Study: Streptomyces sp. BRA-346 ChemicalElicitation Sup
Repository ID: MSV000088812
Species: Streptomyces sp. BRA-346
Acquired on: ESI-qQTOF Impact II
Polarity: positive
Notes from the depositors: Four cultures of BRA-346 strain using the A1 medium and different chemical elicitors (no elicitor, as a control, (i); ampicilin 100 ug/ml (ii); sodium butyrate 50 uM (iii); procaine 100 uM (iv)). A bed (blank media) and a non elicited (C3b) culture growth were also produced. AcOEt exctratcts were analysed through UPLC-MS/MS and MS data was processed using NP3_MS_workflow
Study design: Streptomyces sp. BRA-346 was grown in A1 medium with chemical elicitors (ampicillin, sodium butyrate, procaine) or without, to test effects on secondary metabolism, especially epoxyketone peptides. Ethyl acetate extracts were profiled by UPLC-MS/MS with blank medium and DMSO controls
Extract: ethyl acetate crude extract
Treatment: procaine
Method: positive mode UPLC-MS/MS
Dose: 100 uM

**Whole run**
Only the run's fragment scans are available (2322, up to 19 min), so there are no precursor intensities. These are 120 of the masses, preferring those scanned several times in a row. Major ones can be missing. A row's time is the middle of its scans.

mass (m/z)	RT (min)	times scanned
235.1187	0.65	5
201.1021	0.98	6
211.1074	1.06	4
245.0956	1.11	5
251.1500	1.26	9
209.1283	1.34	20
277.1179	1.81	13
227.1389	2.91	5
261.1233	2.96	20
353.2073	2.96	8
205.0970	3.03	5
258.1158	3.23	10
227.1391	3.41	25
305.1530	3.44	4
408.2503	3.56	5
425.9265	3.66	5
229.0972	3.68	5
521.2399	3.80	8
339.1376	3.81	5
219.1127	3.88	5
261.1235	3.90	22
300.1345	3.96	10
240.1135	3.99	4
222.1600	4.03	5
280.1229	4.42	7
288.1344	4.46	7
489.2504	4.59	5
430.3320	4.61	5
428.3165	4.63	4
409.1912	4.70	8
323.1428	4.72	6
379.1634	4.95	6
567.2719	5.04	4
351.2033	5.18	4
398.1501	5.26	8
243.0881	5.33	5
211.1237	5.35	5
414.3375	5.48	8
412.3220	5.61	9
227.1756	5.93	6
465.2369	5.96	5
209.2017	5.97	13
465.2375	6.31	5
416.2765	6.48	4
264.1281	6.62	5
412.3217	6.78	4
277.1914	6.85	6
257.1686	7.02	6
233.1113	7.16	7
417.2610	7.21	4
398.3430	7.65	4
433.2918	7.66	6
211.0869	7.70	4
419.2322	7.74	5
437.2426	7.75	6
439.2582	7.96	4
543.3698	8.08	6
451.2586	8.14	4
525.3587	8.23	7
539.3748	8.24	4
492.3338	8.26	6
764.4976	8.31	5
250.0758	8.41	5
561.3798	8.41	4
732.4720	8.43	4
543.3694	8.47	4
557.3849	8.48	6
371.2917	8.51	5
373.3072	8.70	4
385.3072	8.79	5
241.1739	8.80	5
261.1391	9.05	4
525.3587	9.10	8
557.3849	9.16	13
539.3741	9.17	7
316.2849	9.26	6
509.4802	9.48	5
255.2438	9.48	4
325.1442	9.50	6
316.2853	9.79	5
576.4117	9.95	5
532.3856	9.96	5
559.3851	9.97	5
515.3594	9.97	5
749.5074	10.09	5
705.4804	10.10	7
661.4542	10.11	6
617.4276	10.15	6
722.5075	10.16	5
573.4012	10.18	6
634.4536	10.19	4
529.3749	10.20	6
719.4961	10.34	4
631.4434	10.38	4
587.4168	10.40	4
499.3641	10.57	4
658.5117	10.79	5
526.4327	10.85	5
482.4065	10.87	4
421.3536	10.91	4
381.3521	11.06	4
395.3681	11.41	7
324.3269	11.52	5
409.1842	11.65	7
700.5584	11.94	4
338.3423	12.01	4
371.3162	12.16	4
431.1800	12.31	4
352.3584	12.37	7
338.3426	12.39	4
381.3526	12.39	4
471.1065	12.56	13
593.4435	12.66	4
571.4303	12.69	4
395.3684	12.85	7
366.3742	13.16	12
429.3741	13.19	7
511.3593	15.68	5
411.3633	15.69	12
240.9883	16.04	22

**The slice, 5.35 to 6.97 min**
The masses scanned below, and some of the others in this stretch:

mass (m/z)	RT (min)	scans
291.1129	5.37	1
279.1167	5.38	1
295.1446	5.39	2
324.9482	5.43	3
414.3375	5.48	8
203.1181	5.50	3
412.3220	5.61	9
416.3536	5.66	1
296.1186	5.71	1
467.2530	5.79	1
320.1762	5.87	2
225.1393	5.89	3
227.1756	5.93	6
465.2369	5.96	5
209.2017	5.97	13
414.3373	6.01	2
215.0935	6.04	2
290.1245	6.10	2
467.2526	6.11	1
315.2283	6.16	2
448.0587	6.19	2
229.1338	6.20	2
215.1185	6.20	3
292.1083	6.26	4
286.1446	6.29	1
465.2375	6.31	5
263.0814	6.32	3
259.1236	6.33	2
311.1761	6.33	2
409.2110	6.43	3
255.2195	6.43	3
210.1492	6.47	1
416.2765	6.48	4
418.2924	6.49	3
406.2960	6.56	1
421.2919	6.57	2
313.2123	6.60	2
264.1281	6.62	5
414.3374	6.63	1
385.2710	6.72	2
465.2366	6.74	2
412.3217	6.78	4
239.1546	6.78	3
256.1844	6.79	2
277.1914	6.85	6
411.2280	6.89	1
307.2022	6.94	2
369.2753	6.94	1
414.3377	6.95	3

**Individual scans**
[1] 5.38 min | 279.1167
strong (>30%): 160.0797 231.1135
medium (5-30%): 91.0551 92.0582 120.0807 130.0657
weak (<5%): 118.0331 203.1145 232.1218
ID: Ion C14H19N2O2S+, likely [M+H]+ of C14H18N2O2S; structure open. (p = 0.94). Likely class: Carboxylic acids and derivatives.
Candidates for C14H18N2O2S [M+H]+, with the chance of each:
3-benzyl-6-(2-methylsulfanylethyl)piperazine-2,5-dione, CSCCC1NC(=O)C(Cc2ccccc2)NC1=O (in silico), p=16%
none of these, p=84%
Peak formulas, by exact mass:
91.0551 C7H7+
118.0331 C4H8NOS+
120.0807 C8H10N+
130.0657 C9H8N+
160.0797 C7H14NOS+
231.1135 C13H15N2O2+ loss of CH4S

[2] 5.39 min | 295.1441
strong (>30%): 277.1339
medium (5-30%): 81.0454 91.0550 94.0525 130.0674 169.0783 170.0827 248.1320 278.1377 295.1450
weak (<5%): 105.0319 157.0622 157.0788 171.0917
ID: Ion C18H19N2O2+, likely [M+H]+ of C18H18N2O2; structure open.

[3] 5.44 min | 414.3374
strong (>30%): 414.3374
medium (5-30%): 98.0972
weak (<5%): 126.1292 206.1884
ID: Composition C27H44NO2+; not identified further. (p = 0.98). Likely class: Steroids and steroid derivatives.
Candidates for C27H43NO2 [M+H]+, with the chance of each:
Veralkamine, CC1CCC(C(C)C2(C)C3=CCC4C(CC=C5CC(O)CCC54C)C3CC2O)NC1, p=43%
Ziebeimine, CC1CCC2C(C)C3=C(CN2C1)C1CC2C(CC(O)C4CC(O)CCC42C)C1CC3, p=21%
CC1CCC2C(C)C3C(CC4C5CC=C6CC(O)CCC6(C)C5CCC43C)ON2C1, p=4%
none of these, p=32%
Peak formulas, by exact mass:
98.0972 C6H12N+
126.1292 C8H16N+
414.3374 C27H44NO2+ (precursor)

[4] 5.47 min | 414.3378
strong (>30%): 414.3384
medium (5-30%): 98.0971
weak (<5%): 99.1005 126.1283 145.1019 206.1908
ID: Ion C27H44NO2+, likely [M+H]+ of C27H43NO2; structure open. (p = 0.90). Likely class: Steroids and steroid derivatives.
Candidates for C27H43NO2 [M+H]+, with the chance of each:
CC1CCC2C(C)C3C(CC4C5C(O)C=C6CC(O)CCC6(C)C5CCC43C)N2C1, p=13%
Rubijervine, CC1CCC2C(C)C3C(CC4C5CC=C6CC(O)CCC6(C)C5CC(O)C43C)N2C1, p=11%
Veralkamine, CC1CCC(C(C)C2(C)C3=CCC4C(CC=C5CC(O)CCC54C)C3CC2O)NC1, p=5%
Petiline, CC1CCC(C(C)C2CCC3C4CC(=O)C5CC(O)CCC5(C)C4CCC23C)=NC1, p=3%
none of these, p=68%
Peak formulas, by exact mass:
98.0971 C6H12N+
126.1283 C8H16N+
145.1019 C11H13+
206.1908 C14H24N+
414.3384 C27H44NO2+ (precursor)

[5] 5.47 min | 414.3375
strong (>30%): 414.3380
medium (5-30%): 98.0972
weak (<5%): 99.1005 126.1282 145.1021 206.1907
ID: Ion C27H44NO2+, likely [M+H]+ of C27H43NO2; structure open. (p = 0.73). Likely class: Steroids and steroid derivatives.
Candidates for C27H43NO2 [M+H]+, with the chance of each:
Veralkamine, CC1CCC(C(C)C2(C)C3=CCC4C(CC=C5CC(O)CCC54C)C3CC2O)NC1, p=40%
Petiline, CC1CCC(C(C)C2CCC3C4CC(=O)C5CC(O)CCC5(C)C4CCC23C)=NC1, p=12%
C=C1CC2C(CC=C3CC(O)CCC32C)C1CCC1(C)OC2CC(C)CNC2C1C, p=4%
none of these, p=44%
Peak formulas, by exact mass:
98.0972 C6H12N+
126.1282 C8H16N+
145.1021 C11H13+
206.1907 C14H24N+
414.3380 C27H44NO2+ (precursor)

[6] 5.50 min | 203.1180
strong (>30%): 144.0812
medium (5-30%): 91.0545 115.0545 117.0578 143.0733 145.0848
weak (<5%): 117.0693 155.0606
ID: C12H14N2O, seen as [M+H]+. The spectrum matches N-Acetyltryptamine, CC(=O)NCCc1c[nH]c2ccccc12 (MSI level 2). Belongs to Organoheterocyclic compounds / Indoles and derivatives.
Peak formulas, by exact mass:
91.0545 C7H7+
115.0545 C9H7+ loss of C3H8N2O
143.0733 C10H9N+•
144.0812 C10H10N+ loss of C2H5NO
155.0606 C10H7N2+

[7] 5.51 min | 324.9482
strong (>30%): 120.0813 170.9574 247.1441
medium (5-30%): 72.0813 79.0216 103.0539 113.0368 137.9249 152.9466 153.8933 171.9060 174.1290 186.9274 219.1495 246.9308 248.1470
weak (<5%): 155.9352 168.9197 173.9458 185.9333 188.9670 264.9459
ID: Likely inorganic or metal-containing ion. This scan alone may not settle the call. (p = 0.78)

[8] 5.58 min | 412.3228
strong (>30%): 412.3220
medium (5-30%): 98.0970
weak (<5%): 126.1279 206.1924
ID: Composition C27H42NO2+; not identified further. (p = 1.00).
Peak formulas, by exact mass:
98.0970 C6H12N+
126.1279 C8H16N+
206.1924 C14H24N+
412.3220 C27H42NO2+ (precursor)

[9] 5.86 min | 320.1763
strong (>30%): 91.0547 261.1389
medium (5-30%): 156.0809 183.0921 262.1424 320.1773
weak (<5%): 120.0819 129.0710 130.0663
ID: Ion C20H22N3O+, likely [M+H]+ of C20H21N3O; structure open.

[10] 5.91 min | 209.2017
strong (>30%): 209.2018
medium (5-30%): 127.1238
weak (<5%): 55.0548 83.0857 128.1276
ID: Ion C13H25N2+, likely [M+H]+ of C13H24N2; structure open. (p = 0.84).
Peak formulas, by exact mass:
55.0548 C4H7+
83.0857 C6H11+
127.1238 C7H15N2+ loss of C6H10
209.2018 C13H25N2+ (precursor)

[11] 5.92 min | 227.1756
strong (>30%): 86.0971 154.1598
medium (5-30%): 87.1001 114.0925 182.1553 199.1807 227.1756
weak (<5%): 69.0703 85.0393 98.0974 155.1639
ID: Composition C12H23N2O2+; not identified further. (p = 1.00). Likely class: Carboxylic acids and derivatives.
Peak formulas, by exact mass:
86.0971 C5H12N+
114.0925 C6H12NO+
154.1598 C10H20N+ loss of C2H3NO2
182.1553 C11H20NO+ loss of CH3NO
199.1807 C11H23N2O+ loss of CO
227.1756 C12H23N2O2+ (precursor)

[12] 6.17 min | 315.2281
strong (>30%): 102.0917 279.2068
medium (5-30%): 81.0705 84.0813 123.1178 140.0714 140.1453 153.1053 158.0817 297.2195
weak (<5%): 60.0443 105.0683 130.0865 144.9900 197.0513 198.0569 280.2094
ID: Ion C16H31N2O4+, likely [M+H]+ of C16H30N2O4; structure open. (p = 0.97). Likely class: Carboxylic acids and derivatives.
Peak formulas, by exact mass:
60.0443 C2H6NO+
81.0705 C6H9+
84.0813 C5H10N+
102.0917 C5H12NO+
123.1178 C9H15+
140.0714 C7H10NO2+
158.0817 C7H12NO3+
297.2195 C16H29N2O3+ loss of H2O

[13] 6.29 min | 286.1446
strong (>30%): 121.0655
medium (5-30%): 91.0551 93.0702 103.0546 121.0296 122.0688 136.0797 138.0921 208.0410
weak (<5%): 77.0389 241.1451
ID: Composition C17H20NO3+; not identified further. (p = 1.00).
Peak formulas, by exact mass:
91.0551 C7H7+
93.0702 C7H9+
103.0546 C8H7+
121.0296 C7H5O2+
121.0655 C8H9O+
138.0921 C8H12NO+

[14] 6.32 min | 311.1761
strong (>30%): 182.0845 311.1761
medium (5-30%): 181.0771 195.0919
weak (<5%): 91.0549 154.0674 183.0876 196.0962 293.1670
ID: Ion C19H23N2O2+, likely [M+H]+ of C19H22N2O2; structure open. (p = 0.98).
Candidates for C19H22N2O2 [M+H]+, with the chance of each:
O=C(O)CCCCCCCc1nccc2c1[nH]c1ccccc12 (in silico), p=17%
none of these, p=83%
Peak formulas, by exact mass:
181.0771 C12H9N2+
182.0845 C12H10N2+•
195.0919 C13H11N2+
293.1670 C19H21N2O+ loss of H2O
311.1761 C19H23N2O2+ (precursor)

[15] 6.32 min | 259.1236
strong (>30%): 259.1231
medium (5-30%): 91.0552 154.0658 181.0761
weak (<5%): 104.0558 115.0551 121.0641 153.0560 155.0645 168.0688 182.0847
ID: Ion C18H15N2+, likely [M+H]+ of C18H14N2; structure open. (p = 0.99).
Candidates for C18H14N2 [M+H]+, with the chance of each:
1-benzyl-9H-pyrido[3,4-b]indole, c1ccc(Cc2nccc3c2[nH]c2ccccc23)cc1, p=25%
Marinoquinoline C, c1ccc(Cc2nc3ccccc3c3cc[nH]c23)cc1, p=8%
none of these, p=67%
Peak formulas, by exact mass:
91.0552 C7H7+
115.0551 C9H7+
154.0658 C11H8N+
181.0761 C12H9N2+ loss of C6H6
182.0847 C12H10N2+•
259.1231 C18H15N2+ (precursor)

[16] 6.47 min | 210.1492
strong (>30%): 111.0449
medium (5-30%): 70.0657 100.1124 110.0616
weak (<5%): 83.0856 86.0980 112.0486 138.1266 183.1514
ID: Ion C12H20NO2+, likely [M+H]+ of C12H19NO2; structure open. (p = 0.96).
Candidates for C12H19NO2 [M+H]+, with the chance of each:
[5-[(cyclohexylamino)methyl]furan-2-yl]methanol, OCc1ccc(CNC2CCCCC2)o1, p=38%
none of these, p=62%
Peak formulas, by exact mass:
70.0657 C4H8N+
83.0856 C6H11+
100.1124 C6H14N+
110.0616 C6H8NO+
111.0449 C6H7O2+ loss of C6H13N

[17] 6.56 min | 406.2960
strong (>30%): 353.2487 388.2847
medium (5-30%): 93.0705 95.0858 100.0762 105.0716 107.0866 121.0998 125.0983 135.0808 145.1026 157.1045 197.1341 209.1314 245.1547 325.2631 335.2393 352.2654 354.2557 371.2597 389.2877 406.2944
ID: Composition C24H40NO4+; not identified further. (p = 1.00). Likely class: Steroids and steroid derivatives.
Peak formulas, by exact mass:
93.0705 C7H9+
95.0858 C7H11+
100.0762 C5H10NO+
107.0866 C8H11+
135.0808 C9H11O+
145.1026 C11H13+
197.1341 C15H17+
245.1547 C16H21O2+
335.2393 C24H31O+
352.2654 C24H34NO+ loss of 3 H2O
353.2487 C24H33O2+ loss of 2 H2O + NH3
371.2597 C24H35O3+ loss of H2O + NH3
406.2944 C24H40NO4+ (precursor)

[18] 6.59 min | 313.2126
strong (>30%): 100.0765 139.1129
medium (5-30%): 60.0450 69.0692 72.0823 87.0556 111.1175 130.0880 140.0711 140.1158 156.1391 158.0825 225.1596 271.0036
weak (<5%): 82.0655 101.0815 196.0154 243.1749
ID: Composition C16H29N2O4+; not identified further. (p = 0.99).
Peak formulas, by exact mass:
60.0450 C2H6NO+
82.0655 C5H8N+
87.0556 C3H7N2O+
100.0765 C5H10NO+
111.1175 C8H15+
139.1129 C9H15O+
140.0711 C7H10NO2+
156.1391 C9H18NO+
158.0825 C7H12NO3+

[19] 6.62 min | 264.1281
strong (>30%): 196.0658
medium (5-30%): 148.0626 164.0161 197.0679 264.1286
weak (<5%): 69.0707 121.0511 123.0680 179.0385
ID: Ion C12H18N5S+, likely [M+H]+ of C12H17N5S; structure open. (p = 0.99). Likely class: Imidazopyrimidines.
Candidates for C12H17N5S [M+H]+, with the chance of each:
CSc1nc(NCC=C(C)C)c2ncn(C)c2n1, p=48%
CSc1nc(NCC=C(C)C)c2c(ncn2C)n1, p=5%
CSc1nc(NCC=C(C)C)c2n[nH]c(C)c2n1, p=3%
CSc1nc(NCC=C(C)C)c2[nH]c(C)nc2n1 (in silico), p=3%
none of these, p=41%
Peak formulas, by exact mass:
148.0626 C6H6N5+
196.0658 C7H10N5S+ loss of C5H8
264.1286 C12H18N5S+ (precursor)

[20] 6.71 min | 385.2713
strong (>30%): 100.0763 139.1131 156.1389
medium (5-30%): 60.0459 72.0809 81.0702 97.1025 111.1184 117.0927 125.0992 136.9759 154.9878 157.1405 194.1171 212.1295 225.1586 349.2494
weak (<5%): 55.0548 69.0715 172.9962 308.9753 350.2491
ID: Composition C20H37N2O5+; not identified further. (p = 0.96).
Peak formulas, by exact mass:
72.0809 C4H10N+
81.0702 C6H9+
97.1025 C7H13+
100.0763 C5H10NO+
111.1184 C8H15+
117.0927 C6H13O2+
139.1131 C9H15O+
156.1389 C9H18NO+
212.1295 C11H18NO3+
349.2494 C20H33N2O3+ loss of 2 H2O

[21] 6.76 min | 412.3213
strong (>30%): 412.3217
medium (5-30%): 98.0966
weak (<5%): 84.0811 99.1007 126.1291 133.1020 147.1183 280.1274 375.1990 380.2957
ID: Composition C27H42NO2+; not identified further. (p = 0.99).
Peak formulas, by exact mass:
84.0811 C5H10N+
98.0966 C6H12N+
126.1291 C8H16N+
133.1020 C10H13+
147.1183 C11H15+
380.2957 C26H38NO+ loss of CH4O
412.3217 C27H42NO2+ (precursor)

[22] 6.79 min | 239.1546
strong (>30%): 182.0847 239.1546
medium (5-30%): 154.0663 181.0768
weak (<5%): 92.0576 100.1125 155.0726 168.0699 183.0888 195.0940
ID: Composition C16H19N2+; not identified further. (p = 1.00).
Peak formulas, by exact mass:
100.1125 C6H14N+
154.0663 C11H8N+ loss of C5H11N
181.0768 C12H9N2+ loss of C4H10
182.0847 C12H10N2+•
239.1546 C16H19N2+ (precursor)

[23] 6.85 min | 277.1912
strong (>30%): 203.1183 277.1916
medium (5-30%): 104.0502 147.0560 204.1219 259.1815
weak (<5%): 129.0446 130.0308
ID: Ion C16H25N2O2+, likely [M+H]+ of C16H24N2O2; structure open. (p = 0.99).
Candidates for C16H24N2O2 [M+H]+, with the chance of each:
CCCCN(CCCC)C(=N)c1ccccc1C(=O)O (in silico), p=14%
CCCCN(C=Nc1ccccc1C(=O)O)CCCC (in silico), p=5%
3,3-dibutoxyisoindol-1-amine, CCCCOC1(OCCCC)N=C(N)c2ccccc21, p=4%
none of these, p=77%
Peak formulas, by exact mass:
104.0502 C7H6N+
147.0560 C8H7N2O+
203.1183 C12H15N2O+ loss of C4H10O
259.1815 C16H23N2O+ loss of H2O
277.1916 C16H25N2O2+ (precursor)

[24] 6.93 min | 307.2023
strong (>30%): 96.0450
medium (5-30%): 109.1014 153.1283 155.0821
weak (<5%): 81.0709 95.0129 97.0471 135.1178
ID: Ion formula probably C17H27N2O3+. (p = 0.57).
Peak formulas, by exact mass:
95.0129 C5H3O2+
96.0450 C5H6NO+
109.1014 C8H13+
153.1283 C10H17O+
155.0821 C7H11N2O2+

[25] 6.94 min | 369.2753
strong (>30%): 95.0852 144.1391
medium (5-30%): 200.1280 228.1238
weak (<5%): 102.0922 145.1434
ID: Composition C20H37N2O4+; not identified further. (p = 0.95). Likely class: Carboxylic acids and derivatives.
Peak formulas, by exact mass:
95.0852 C7H11+
102.0922 C5H12NO+
144.1391 C8H18NO+
228.1238 C11H18NO4+

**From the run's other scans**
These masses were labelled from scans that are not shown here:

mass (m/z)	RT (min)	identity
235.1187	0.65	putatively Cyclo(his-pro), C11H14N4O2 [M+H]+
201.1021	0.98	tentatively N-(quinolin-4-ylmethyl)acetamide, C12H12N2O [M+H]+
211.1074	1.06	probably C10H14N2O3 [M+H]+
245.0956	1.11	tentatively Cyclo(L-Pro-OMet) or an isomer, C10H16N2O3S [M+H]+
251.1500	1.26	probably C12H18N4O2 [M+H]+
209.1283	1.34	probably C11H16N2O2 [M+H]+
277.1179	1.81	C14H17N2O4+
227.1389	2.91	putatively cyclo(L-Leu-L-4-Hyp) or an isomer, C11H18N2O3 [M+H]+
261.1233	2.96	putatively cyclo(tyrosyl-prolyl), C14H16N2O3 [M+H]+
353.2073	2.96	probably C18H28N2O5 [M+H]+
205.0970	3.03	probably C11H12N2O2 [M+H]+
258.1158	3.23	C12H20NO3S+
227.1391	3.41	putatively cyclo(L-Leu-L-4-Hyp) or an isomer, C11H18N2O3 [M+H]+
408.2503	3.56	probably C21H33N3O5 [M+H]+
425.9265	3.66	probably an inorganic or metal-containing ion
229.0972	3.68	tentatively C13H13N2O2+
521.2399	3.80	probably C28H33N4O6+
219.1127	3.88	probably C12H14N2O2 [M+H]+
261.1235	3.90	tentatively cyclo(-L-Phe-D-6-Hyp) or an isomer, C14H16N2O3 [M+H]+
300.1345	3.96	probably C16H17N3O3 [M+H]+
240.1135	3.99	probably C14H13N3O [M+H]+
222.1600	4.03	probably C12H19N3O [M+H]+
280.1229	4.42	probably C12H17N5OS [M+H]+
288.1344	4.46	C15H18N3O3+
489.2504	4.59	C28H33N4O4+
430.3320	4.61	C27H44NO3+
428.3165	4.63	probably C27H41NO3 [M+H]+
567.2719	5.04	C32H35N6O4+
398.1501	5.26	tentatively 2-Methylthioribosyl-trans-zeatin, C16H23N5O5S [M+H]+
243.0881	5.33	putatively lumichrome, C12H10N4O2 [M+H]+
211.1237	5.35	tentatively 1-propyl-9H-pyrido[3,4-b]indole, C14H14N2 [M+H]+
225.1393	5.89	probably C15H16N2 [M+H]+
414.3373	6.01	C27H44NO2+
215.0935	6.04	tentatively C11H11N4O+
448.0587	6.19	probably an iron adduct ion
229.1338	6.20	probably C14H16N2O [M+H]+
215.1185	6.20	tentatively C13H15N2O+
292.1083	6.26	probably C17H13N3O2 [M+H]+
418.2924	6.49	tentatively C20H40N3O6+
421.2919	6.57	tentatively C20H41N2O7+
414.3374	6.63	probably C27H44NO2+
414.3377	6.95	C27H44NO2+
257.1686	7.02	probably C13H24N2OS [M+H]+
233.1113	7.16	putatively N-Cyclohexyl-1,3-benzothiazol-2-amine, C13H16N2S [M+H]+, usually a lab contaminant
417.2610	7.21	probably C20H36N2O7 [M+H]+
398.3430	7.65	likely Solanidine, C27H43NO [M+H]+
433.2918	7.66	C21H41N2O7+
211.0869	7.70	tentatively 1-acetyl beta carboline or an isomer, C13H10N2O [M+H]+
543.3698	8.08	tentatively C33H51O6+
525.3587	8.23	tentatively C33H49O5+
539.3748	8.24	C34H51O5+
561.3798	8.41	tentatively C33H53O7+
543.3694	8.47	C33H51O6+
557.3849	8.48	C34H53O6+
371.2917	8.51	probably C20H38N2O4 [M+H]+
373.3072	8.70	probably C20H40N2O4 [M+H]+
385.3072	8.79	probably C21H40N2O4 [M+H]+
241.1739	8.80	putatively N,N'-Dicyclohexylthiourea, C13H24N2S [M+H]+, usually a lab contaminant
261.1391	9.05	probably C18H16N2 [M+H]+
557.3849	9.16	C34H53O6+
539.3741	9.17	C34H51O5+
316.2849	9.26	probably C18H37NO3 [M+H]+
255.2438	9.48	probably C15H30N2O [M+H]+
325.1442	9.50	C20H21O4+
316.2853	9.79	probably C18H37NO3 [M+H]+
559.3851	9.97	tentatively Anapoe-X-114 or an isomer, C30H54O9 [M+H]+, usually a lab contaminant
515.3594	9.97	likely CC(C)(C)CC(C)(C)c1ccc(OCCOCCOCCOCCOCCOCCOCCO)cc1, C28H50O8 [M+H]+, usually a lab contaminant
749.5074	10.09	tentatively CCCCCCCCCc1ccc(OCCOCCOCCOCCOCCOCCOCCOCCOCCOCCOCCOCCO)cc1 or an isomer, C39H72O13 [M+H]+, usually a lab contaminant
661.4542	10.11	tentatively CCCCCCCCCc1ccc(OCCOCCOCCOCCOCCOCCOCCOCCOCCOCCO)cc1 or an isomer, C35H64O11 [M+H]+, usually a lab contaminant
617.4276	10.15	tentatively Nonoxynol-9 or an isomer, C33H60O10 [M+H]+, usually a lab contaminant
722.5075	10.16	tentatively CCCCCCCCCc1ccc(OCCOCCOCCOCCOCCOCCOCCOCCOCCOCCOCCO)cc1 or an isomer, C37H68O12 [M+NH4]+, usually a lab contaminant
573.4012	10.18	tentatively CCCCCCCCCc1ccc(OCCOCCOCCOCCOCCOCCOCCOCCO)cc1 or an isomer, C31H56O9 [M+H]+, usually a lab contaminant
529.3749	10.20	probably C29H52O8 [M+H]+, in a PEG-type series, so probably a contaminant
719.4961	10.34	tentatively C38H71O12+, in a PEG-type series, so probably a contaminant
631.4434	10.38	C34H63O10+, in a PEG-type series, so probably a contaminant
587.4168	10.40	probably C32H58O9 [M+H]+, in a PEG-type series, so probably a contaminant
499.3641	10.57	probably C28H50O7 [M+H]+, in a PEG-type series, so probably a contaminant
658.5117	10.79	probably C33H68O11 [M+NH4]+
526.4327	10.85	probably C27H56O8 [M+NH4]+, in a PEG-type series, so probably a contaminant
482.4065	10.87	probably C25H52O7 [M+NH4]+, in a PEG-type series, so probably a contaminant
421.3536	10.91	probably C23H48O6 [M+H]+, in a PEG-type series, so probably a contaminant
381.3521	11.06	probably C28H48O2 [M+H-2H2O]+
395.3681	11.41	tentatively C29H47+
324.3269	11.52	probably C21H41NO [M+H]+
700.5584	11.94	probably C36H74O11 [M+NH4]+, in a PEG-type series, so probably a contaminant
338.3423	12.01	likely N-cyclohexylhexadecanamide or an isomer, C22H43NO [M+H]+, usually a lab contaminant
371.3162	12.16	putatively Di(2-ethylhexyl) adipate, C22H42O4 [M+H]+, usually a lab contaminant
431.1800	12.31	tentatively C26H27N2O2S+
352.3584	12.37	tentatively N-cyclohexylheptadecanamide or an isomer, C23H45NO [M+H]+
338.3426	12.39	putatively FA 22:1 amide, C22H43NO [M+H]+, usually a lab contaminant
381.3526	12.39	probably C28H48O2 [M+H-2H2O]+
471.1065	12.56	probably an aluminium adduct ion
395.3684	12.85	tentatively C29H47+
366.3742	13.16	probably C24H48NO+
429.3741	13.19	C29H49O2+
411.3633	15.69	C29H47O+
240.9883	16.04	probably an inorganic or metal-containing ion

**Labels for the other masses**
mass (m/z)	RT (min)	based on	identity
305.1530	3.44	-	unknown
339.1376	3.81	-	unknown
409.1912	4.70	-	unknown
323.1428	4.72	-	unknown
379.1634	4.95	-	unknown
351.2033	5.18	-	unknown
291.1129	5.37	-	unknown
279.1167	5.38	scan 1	probably C14H18N2O2S [M+H]+
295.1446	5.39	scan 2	probably C18H18N2O2 [M+H]+
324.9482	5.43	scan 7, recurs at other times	probably an inorganic or metal-containing ion (perhaps background, or a peak's tail)
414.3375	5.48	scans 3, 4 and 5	probably C27H43NO2 [M+H]+
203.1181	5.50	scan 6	putatively N-Acetyltryptamine, C12H14N2O [M+H]+
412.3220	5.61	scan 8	C27H42NO2+
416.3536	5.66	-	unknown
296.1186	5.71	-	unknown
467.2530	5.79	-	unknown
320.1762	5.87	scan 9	probably C20H21N3O [M+H]+
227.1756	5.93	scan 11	C12H23N2O2+
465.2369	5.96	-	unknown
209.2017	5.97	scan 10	probably C13H24N2 [M+H]+
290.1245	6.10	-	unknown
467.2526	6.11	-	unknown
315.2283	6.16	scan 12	probably C16H30N2O4 [M+H]+
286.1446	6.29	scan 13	C17H20NO3+
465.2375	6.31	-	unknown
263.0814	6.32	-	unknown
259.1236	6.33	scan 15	probably C18H14N2 [M+H]+
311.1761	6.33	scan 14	probably C19H22N2O2 [M+H]+
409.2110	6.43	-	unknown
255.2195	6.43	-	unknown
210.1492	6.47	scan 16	probably C12H19NO2 [M+H]+
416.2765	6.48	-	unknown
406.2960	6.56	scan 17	C24H40NO4+
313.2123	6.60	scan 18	C16H29N2O4+
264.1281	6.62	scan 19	probably C12H17N5S [M+H]+
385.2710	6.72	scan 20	C20H37N2O5+
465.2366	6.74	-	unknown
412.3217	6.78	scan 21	C27H42NO2+
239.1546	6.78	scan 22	C16H19N2+
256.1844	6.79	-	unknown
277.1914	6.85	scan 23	probably C16H24N2O2 [M+H]+
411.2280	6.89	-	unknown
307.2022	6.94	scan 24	tentatively C17H27N2O3+
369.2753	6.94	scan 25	C20H37N2O4+
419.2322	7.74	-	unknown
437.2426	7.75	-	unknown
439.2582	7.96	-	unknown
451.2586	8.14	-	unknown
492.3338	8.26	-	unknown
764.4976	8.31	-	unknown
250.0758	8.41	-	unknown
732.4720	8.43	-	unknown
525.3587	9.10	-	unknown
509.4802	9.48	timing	probably [2M+H]+ of the molecule that gives 255.2438 (C15H30N2O)
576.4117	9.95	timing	probably [M+NH4]+ of the molecule that gives 559.3851 (tentatively Anapoe-X-114 or an isomer), usually a lab contaminant
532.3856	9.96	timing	probably [M+NH4]+ of the molecule that gives 515.3594 (C28H50O8), usually a lab contaminant
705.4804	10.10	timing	probably [M+H]+ of the molecule that gives 722.5075 (C37H68O12), usually a lab contaminant
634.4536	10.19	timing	probably [M+NH4]+ of the molecule that gives 617.4276 (tentatively Nonoxynol-9 or an isomer), usually a lab contaminant
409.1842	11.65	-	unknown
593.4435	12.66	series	probably an ethoxylated polymer, in a series 44.026 Da apart in neutral mass
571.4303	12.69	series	probably an ethoxylated polymer, in a series 44.026 Da apart in neutral mass
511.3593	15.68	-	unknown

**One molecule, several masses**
- At 9.48 min, 2 masses probably come from one molecule, C15H30N2O: 255.2438 [M+H]+ and 509.4802 [2M+H]+.
- At 9.97 min, 2 masses probably come from one molecule, tentatively Anapoe-X-114 or an isomer (C30H54O9), usually a lab contaminant: 559.3851 [M+H]+ and 576.4117 [M+NH4]+.
- At 9.97 min, 2 masses probably come from one molecule, likely CC(C)(C)CC(C)(C)c1ccc(OCCOCCOCCOCCOCCOCCOCCO)cc1 (C28H50O8), usually a lab contaminant: 515.3594 [M+H]+ and 532.3856 [M+NH4]+.
- At 10.15 min, 2 masses probably come from one molecule, tentatively Nonoxynol-9 or an isomer (C33H60O10), usually a lab contaminant: 617.4276 [M+H]+ and 634.4536 [M+NH4]+.
- At 10.16 min, 2 masses probably come from one molecule, tentatively CCCCCCCCCc1ccc(OCCOCCOCCOCCOCCOCCOCCOCCOCCOCCOCCO)cc1 or an isomer (C37H68O12), usually a lab contaminant: 722.5075 [M+NH4]+ and 705.4804 [M+H]+.